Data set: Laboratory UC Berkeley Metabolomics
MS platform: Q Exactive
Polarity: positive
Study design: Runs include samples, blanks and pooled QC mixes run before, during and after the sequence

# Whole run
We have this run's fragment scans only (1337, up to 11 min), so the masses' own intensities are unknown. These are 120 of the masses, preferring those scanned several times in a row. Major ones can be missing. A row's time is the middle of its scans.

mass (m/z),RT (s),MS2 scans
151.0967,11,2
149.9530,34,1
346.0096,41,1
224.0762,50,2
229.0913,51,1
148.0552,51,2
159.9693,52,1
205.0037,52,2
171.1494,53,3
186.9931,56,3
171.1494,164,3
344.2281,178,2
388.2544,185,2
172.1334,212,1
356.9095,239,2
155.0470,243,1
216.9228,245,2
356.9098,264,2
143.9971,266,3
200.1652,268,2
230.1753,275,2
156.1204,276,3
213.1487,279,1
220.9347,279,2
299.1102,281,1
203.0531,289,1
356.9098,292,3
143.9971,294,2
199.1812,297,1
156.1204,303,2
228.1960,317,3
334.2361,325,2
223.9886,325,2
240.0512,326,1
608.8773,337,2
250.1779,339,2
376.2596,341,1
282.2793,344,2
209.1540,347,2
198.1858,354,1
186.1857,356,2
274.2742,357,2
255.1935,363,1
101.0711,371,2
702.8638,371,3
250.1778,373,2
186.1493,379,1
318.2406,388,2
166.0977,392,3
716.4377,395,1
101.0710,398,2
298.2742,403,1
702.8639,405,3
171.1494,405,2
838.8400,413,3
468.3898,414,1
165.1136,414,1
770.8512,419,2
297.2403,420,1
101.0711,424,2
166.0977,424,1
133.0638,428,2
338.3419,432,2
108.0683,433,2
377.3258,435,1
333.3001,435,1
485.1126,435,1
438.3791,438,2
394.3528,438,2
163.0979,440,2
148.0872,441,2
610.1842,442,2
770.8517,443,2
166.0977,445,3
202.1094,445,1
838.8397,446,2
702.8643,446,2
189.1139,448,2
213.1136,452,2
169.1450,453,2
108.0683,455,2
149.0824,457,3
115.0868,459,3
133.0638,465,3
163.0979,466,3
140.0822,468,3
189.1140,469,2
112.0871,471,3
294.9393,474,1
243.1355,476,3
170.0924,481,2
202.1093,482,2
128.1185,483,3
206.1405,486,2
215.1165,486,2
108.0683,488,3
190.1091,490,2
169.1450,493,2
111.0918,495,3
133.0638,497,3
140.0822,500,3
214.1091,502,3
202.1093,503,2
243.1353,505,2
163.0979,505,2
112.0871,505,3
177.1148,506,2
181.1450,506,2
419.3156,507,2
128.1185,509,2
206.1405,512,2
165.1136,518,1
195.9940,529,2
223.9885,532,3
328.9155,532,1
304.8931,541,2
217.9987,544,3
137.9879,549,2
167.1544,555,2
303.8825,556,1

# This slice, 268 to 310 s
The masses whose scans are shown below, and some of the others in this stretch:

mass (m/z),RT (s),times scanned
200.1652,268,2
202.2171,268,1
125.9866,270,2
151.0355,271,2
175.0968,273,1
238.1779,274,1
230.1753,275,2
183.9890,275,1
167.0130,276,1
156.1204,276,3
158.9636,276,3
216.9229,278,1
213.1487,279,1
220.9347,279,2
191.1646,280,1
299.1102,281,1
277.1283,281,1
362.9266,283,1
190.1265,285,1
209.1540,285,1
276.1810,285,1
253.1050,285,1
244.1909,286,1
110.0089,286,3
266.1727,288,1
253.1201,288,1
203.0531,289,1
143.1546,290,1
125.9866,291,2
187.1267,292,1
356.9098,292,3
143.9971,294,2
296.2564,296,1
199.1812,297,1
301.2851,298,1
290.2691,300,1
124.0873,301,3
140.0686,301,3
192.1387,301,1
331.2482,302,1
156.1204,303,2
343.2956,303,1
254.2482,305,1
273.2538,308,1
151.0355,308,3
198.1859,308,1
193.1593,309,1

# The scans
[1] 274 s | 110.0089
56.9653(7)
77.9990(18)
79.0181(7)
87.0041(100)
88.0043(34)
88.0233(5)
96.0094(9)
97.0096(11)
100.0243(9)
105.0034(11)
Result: Reads as magnesium adduct ion (MgC3H4NO2+).

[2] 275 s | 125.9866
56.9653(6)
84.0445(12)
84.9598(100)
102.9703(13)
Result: Reads as calcium adduct ion (CaC3H4NO2+).

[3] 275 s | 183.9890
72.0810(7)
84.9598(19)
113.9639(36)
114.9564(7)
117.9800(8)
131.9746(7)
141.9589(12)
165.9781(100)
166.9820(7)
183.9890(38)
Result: Reads as inorganic or metal-containing ion.

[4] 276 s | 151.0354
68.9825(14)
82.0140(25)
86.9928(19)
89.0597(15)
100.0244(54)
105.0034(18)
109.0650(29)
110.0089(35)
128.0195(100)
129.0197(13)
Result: Reads as magnesium adduct ion (MgC5H7N2O2+).

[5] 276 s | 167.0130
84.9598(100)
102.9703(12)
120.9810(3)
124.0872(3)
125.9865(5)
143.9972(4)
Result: Reads as inorganic or metal-containing ion.

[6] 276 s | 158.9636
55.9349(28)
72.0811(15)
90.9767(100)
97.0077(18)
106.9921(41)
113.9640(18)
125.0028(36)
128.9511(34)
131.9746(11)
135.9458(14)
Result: Reads as salt cluster ion.

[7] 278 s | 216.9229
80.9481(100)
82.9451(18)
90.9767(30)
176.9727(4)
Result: Reads as salt cluster ion (C2O2ClF3Na3+).

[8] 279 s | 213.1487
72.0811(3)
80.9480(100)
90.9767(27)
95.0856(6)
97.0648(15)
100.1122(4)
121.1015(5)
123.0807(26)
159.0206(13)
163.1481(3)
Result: Ion formula probably C12H21O3+. Some main peaks are unassigned, so the spectrum may be mixed.

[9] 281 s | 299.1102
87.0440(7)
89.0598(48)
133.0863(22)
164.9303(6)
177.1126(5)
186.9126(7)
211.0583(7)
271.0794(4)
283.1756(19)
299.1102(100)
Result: Likely Triethyl citrate, CCOC(=O)CC(O)(CC(=O)OCC)C(=O)OCC (C12H20O7, [M+Na]+). Another ion of the same compound would help confirm this.
Peak assignments: 87.0440 C4H7O2+ (piece *CC(=O)OCC); 89.0598 C4H9O2+ (piece *CC(=O)OCC); 133.0863 C6H13O3+; 177.1126 C8H17O4+; 211.0583 C8H12NaO5+ (C4H8O2 lost); 271.0794 C10H16NaO7+ (C2H4 lost); 299.1102 C12H20NaO7+ precursor

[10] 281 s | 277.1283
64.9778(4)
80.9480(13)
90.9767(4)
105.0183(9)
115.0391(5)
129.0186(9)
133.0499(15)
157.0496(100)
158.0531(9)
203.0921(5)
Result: Comes out with scan 9, and together they fit one molecule, C12H20O7, as [M+Na]+ there and [M+H]+ here. Neutral formula C12H20O7 ([M+H]+); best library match Triethyl citrate, SMILES CCOC(=O)CC(O)(CC(=O)OCC)C(=O)OCC. A positional isomer or stereoisomer could give the same spectrum. Class: Organic acids and derivatives > Carboxylic acids and derivatives.
Peak assignments: 105.0183 C3H5O4+; 115.0391 C5H7O3+; 129.0186 C5H5O4+; 133.0499 C5H9O4+; 157.0496 C7H9O4+; 203.0921 C9H15O5+ (C3H6O2 lost)

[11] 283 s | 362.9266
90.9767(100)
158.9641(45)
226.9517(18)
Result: Reads as salt cluster ion.

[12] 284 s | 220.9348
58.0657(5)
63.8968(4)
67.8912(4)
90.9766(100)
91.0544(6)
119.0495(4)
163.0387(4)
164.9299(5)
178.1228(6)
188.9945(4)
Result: Reads as inorganic or metal-containing ion. This scan alone may not settle the call.

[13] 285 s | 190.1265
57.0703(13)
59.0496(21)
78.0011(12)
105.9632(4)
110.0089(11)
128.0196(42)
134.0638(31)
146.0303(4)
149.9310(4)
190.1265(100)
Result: Ion formula probably C9H20NOS+.
Possible structures for C9H19NOS [M+H]+ (probability): dibutylcarbamothioic S-acid, CCCCN(CCCC)C(=O)S, p=15%; none of these, p=85%
Peak assignments: 57.0703 C4H9+; 59.0496 C3H7O+; 78.0011 CH4NOS+; 134.0638 C5H12NOS+ (C4H8 lost); 190.1265 C9H20NOS+ precursor

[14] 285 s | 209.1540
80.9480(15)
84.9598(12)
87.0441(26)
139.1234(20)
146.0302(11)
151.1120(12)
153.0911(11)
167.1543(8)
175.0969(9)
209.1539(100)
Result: Ion formula probably C13H21O2+. This scan alone may not settle the call.

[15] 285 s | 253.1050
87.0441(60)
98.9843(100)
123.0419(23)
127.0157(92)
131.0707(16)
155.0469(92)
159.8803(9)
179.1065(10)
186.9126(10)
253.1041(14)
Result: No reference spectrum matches. Formula candidates: C11H18NaO5+, score 0.15. Low-mass fragments fit 131.0707 C6H11O3+, 87.0441 C4H7O2+.

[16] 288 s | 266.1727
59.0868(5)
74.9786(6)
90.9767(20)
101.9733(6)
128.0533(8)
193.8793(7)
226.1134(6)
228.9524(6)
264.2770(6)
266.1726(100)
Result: Ion formula C13H25NNaO3+; adduct and structure open. Another ion of the same compound would help confirm this.

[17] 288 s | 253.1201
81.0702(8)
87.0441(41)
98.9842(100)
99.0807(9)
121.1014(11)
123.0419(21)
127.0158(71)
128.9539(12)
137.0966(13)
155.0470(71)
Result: Ion C10H22O5P+, likely [M+H]+ of C10H21O5P; structure open. Class: Organic phosphoric acids and derivatives.
Possible structures for C10H21O5P [M+H]+ (probability): diethoxyphosphoryl hexanoate, CCCCCC(=O)OP(=O)(OCC)OCC, p=6%; diethyl [(1S,2R)-2-hydroxycyclohexyl] phosphate, CCOP(=O)(OCC)OC1CCCCC1O, p=5%; none of these, p=89%
Peak assignments: 81.0702 C6H9+; 87.0441 C4H7O2+; 98.9842 H4O4P+; 99.0807 C6H11O+; 121.1014 C9H13+; 127.0158 C2H8O4P+; 137.0966 C9H13O+; 155.0470 C4H12O4P+ (C6H10O lost)

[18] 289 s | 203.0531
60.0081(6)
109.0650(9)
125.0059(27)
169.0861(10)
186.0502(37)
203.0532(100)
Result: Likely Diphenylsulfoxide, [O-][S+](c1ccccc1)c1ccccc1 (C12H10OS, [M+H]+). Class: Benzene and substituted derivatives.
Possible structures for C12H10OS [M+H]+ (probability): Diphenylsulfoxide, [O-][S+](c1ccccc1)c1ccccc1, p=76%; none of these, p=24%
Peak assignments: 125.0059 C6H5OS+ (piece *[S+]([O-])c1ccccc1); 186.0502 C12H10S+•; 203.0532 C12H11OS+ precursor

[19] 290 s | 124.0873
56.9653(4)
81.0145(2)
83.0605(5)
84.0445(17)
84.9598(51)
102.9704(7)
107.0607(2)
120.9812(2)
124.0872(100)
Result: Ion formula probably C6H10N3+. This spectrum alone may not be enough to confirm it.

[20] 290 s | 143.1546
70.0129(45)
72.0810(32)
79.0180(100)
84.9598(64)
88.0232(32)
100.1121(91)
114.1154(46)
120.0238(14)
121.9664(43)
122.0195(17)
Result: Ion C8H19N2+, likely [M+H]+ of C8H18N2; structure open. Some main peaks are unassigned, so the spectrum may be mixed.

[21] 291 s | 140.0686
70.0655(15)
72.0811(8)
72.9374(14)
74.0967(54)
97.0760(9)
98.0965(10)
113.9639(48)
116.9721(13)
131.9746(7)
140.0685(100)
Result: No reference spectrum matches. No confident formula. Low-mass fragments fit 72.0811 C4H10N+, 70.0655 C4H8N+. Possible markers: 70.0655 (proline immonium).

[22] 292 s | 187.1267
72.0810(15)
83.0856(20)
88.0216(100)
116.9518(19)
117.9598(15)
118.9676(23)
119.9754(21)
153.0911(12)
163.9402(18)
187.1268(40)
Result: [M+H]+ of C9H18N2S; best candidate, uncertain: 3-cyclohexyl-1,1-dimethylthiourea, CN(C)C(=S)NC1CCCCC1.
Possible structures for C9H18N2S [M+H]+ (probability): 3-cyclohexyl-1,1-dimethylthiourea, CN(C)C(=S)NC1CCCCC1, p=60%; none of these, p=40%
Peak assignments: 72.0810 C4H10N+; 83.0856 C6H11+; 88.0216 C3H6NS+ (C6H13N lost); 187.1268 C9H19N2S+ precursor

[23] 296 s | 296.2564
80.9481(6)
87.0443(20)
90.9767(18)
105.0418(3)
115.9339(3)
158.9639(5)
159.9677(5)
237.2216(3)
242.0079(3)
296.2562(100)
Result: Ion formula probably C16H35NNaO2+. Another ion of the same compound would help confirm this.

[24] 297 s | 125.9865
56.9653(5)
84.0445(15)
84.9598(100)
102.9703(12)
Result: Reads as calcium adduct ion (CaC3H4NO2+).

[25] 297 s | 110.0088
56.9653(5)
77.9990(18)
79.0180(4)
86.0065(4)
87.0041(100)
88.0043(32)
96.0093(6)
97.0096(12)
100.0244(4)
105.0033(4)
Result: Reads as magnesium adduct ion (MgC3H4NO2+).

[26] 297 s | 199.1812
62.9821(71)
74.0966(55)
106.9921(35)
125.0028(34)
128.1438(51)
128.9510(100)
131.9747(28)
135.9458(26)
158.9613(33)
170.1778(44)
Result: Ion formula C11H23N2O+; adduct and structure open. This scan alone may not settle the call. Some main peaks are unassigned, so the spectrum may be mixed.

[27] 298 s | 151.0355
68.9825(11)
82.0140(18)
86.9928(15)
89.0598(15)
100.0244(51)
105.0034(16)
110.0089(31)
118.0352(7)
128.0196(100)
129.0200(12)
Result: Reads as magnesium adduct ion (MgC5H7N2O2+).

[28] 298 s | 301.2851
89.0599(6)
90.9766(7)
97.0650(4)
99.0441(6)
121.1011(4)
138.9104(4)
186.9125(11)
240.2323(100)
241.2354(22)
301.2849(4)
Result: [M+H]+ of C17H36N2O2; a weak lead is lauramidopropyl dimethylamine oxide, CCCCCCCCCCCC(=O)NCCC[N+](C)(C)[O-] or something close to it.
Peak assignments: 97.0650 C6H9O+; 99.0441 C5H7O2+; 121.1011 C9H13+; 240.2323 C15H30NO+ (C2H7NO lost); 301.2849 C17H37N2O2+ precursor

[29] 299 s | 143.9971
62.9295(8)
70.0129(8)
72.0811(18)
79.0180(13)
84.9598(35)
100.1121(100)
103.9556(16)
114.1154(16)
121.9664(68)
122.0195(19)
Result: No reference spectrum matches. No confident formula. Low-mass fragments fit 79.0180 C5H3O+.

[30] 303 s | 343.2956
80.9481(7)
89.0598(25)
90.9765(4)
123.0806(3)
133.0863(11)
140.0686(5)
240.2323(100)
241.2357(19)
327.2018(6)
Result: Ion formula probably C19H39N2O3+. Class: Carboxylic acids and derivatives. Another ion of the same compound would help confirm this.
Peak assignments: 240.2323 C15H30NO+

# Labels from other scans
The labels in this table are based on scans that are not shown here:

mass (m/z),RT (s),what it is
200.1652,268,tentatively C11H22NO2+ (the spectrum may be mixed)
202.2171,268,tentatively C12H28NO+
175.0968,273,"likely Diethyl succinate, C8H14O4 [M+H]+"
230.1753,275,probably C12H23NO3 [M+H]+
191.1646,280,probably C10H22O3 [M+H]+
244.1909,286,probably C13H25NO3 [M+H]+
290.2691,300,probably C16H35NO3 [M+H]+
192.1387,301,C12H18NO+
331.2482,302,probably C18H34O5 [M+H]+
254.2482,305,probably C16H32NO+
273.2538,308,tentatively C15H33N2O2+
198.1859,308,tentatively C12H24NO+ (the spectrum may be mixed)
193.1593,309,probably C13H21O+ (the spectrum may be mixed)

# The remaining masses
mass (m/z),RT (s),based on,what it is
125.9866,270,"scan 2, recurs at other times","probably a calcium adduct ion (perhaps background, or a peak's tail)"
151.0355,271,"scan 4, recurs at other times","probably a magnesium adduct ion (perhaps background, or a peak's tail)"
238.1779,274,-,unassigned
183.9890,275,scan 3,probably an inorganic or metal-containing ion
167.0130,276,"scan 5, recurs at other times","probably an inorganic or metal-containing ion (perhaps background, or a peak's tail)"
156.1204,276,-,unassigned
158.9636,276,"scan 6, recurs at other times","probably a salt cluster ion (perhaps background, or a peak's tail)"
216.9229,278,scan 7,probably a salt cluster ion
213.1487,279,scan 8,tentatively C12H21O3+ (the spectrum may be mixed)
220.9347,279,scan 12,probably an inorganic or metal-containing ion
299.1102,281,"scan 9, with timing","probably [M+Na]+ of the molecule that gives 277.1283 (putatively Triethyl citrate), usually a lab contaminant"
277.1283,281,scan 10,"putatively Triethyl citrate, C12H20O7 [M+H]+, usually a lab contaminant"
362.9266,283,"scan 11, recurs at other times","probably a salt cluster ion (perhaps background, or a peak's tail)"
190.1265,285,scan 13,tentatively C9H20NOS+
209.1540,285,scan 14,tentatively C13H21O2+
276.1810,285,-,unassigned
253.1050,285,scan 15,unassigned
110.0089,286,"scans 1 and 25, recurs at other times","probably a magnesium adduct ion (perhaps background, or a peak's tail)"
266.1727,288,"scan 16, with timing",probably [M+Na]+ of the molecule that gives 244.1909 (C13H25NO3)
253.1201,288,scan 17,probably C10H21O5P [M+H]+
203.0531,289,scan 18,"likely Diphenylsulfoxide, C12H10OS [M+H]+, usually a lab contaminant"
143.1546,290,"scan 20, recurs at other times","probably C8H18N2 [M+H]+ (the spectrum may be mixed) (perhaps background, or a peak's tail)"
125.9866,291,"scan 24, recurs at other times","probably a calcium adduct ion (perhaps background, or a peak's tail)"
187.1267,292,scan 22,"tentatively 3-cyclohexyl-1,1-dimethylthiourea, C9H18N2S [M+H]+"
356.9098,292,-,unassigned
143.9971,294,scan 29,unassigned
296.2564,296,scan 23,tentatively C16H35NNaO2+
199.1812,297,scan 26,probably C11H23N2O+ (the spectrum may be mixed)
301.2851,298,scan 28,"tentatively lauramidopropyl dimethylamine oxide or an isomer, C17H36N2O2 [M+H]+, usually a lab contaminant"
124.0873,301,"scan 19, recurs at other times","tentatively C6H10N3+ (perhaps background, or a peak's tail)"
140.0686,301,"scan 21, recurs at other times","unassigned (perhaps background, or a peak's tail)"
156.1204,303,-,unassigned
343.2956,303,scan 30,tentatively C19H39N2O3+
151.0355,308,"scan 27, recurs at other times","probably a magnesium adduct ion (perhaps background, or a peak's tail)"

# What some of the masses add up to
- At 281 s, 2 masses probably come from one molecule, putatively Triethyl citrate (C12H20O7), usually a lab contaminant: 277.1283 [M+H]+ and 299.1102 [M+Na]+.
- At 286 s, 2 masses probably come from one molecule, C13H25NO3: 244.1909 [M+H]+ and 266.1727 [M+Na]+.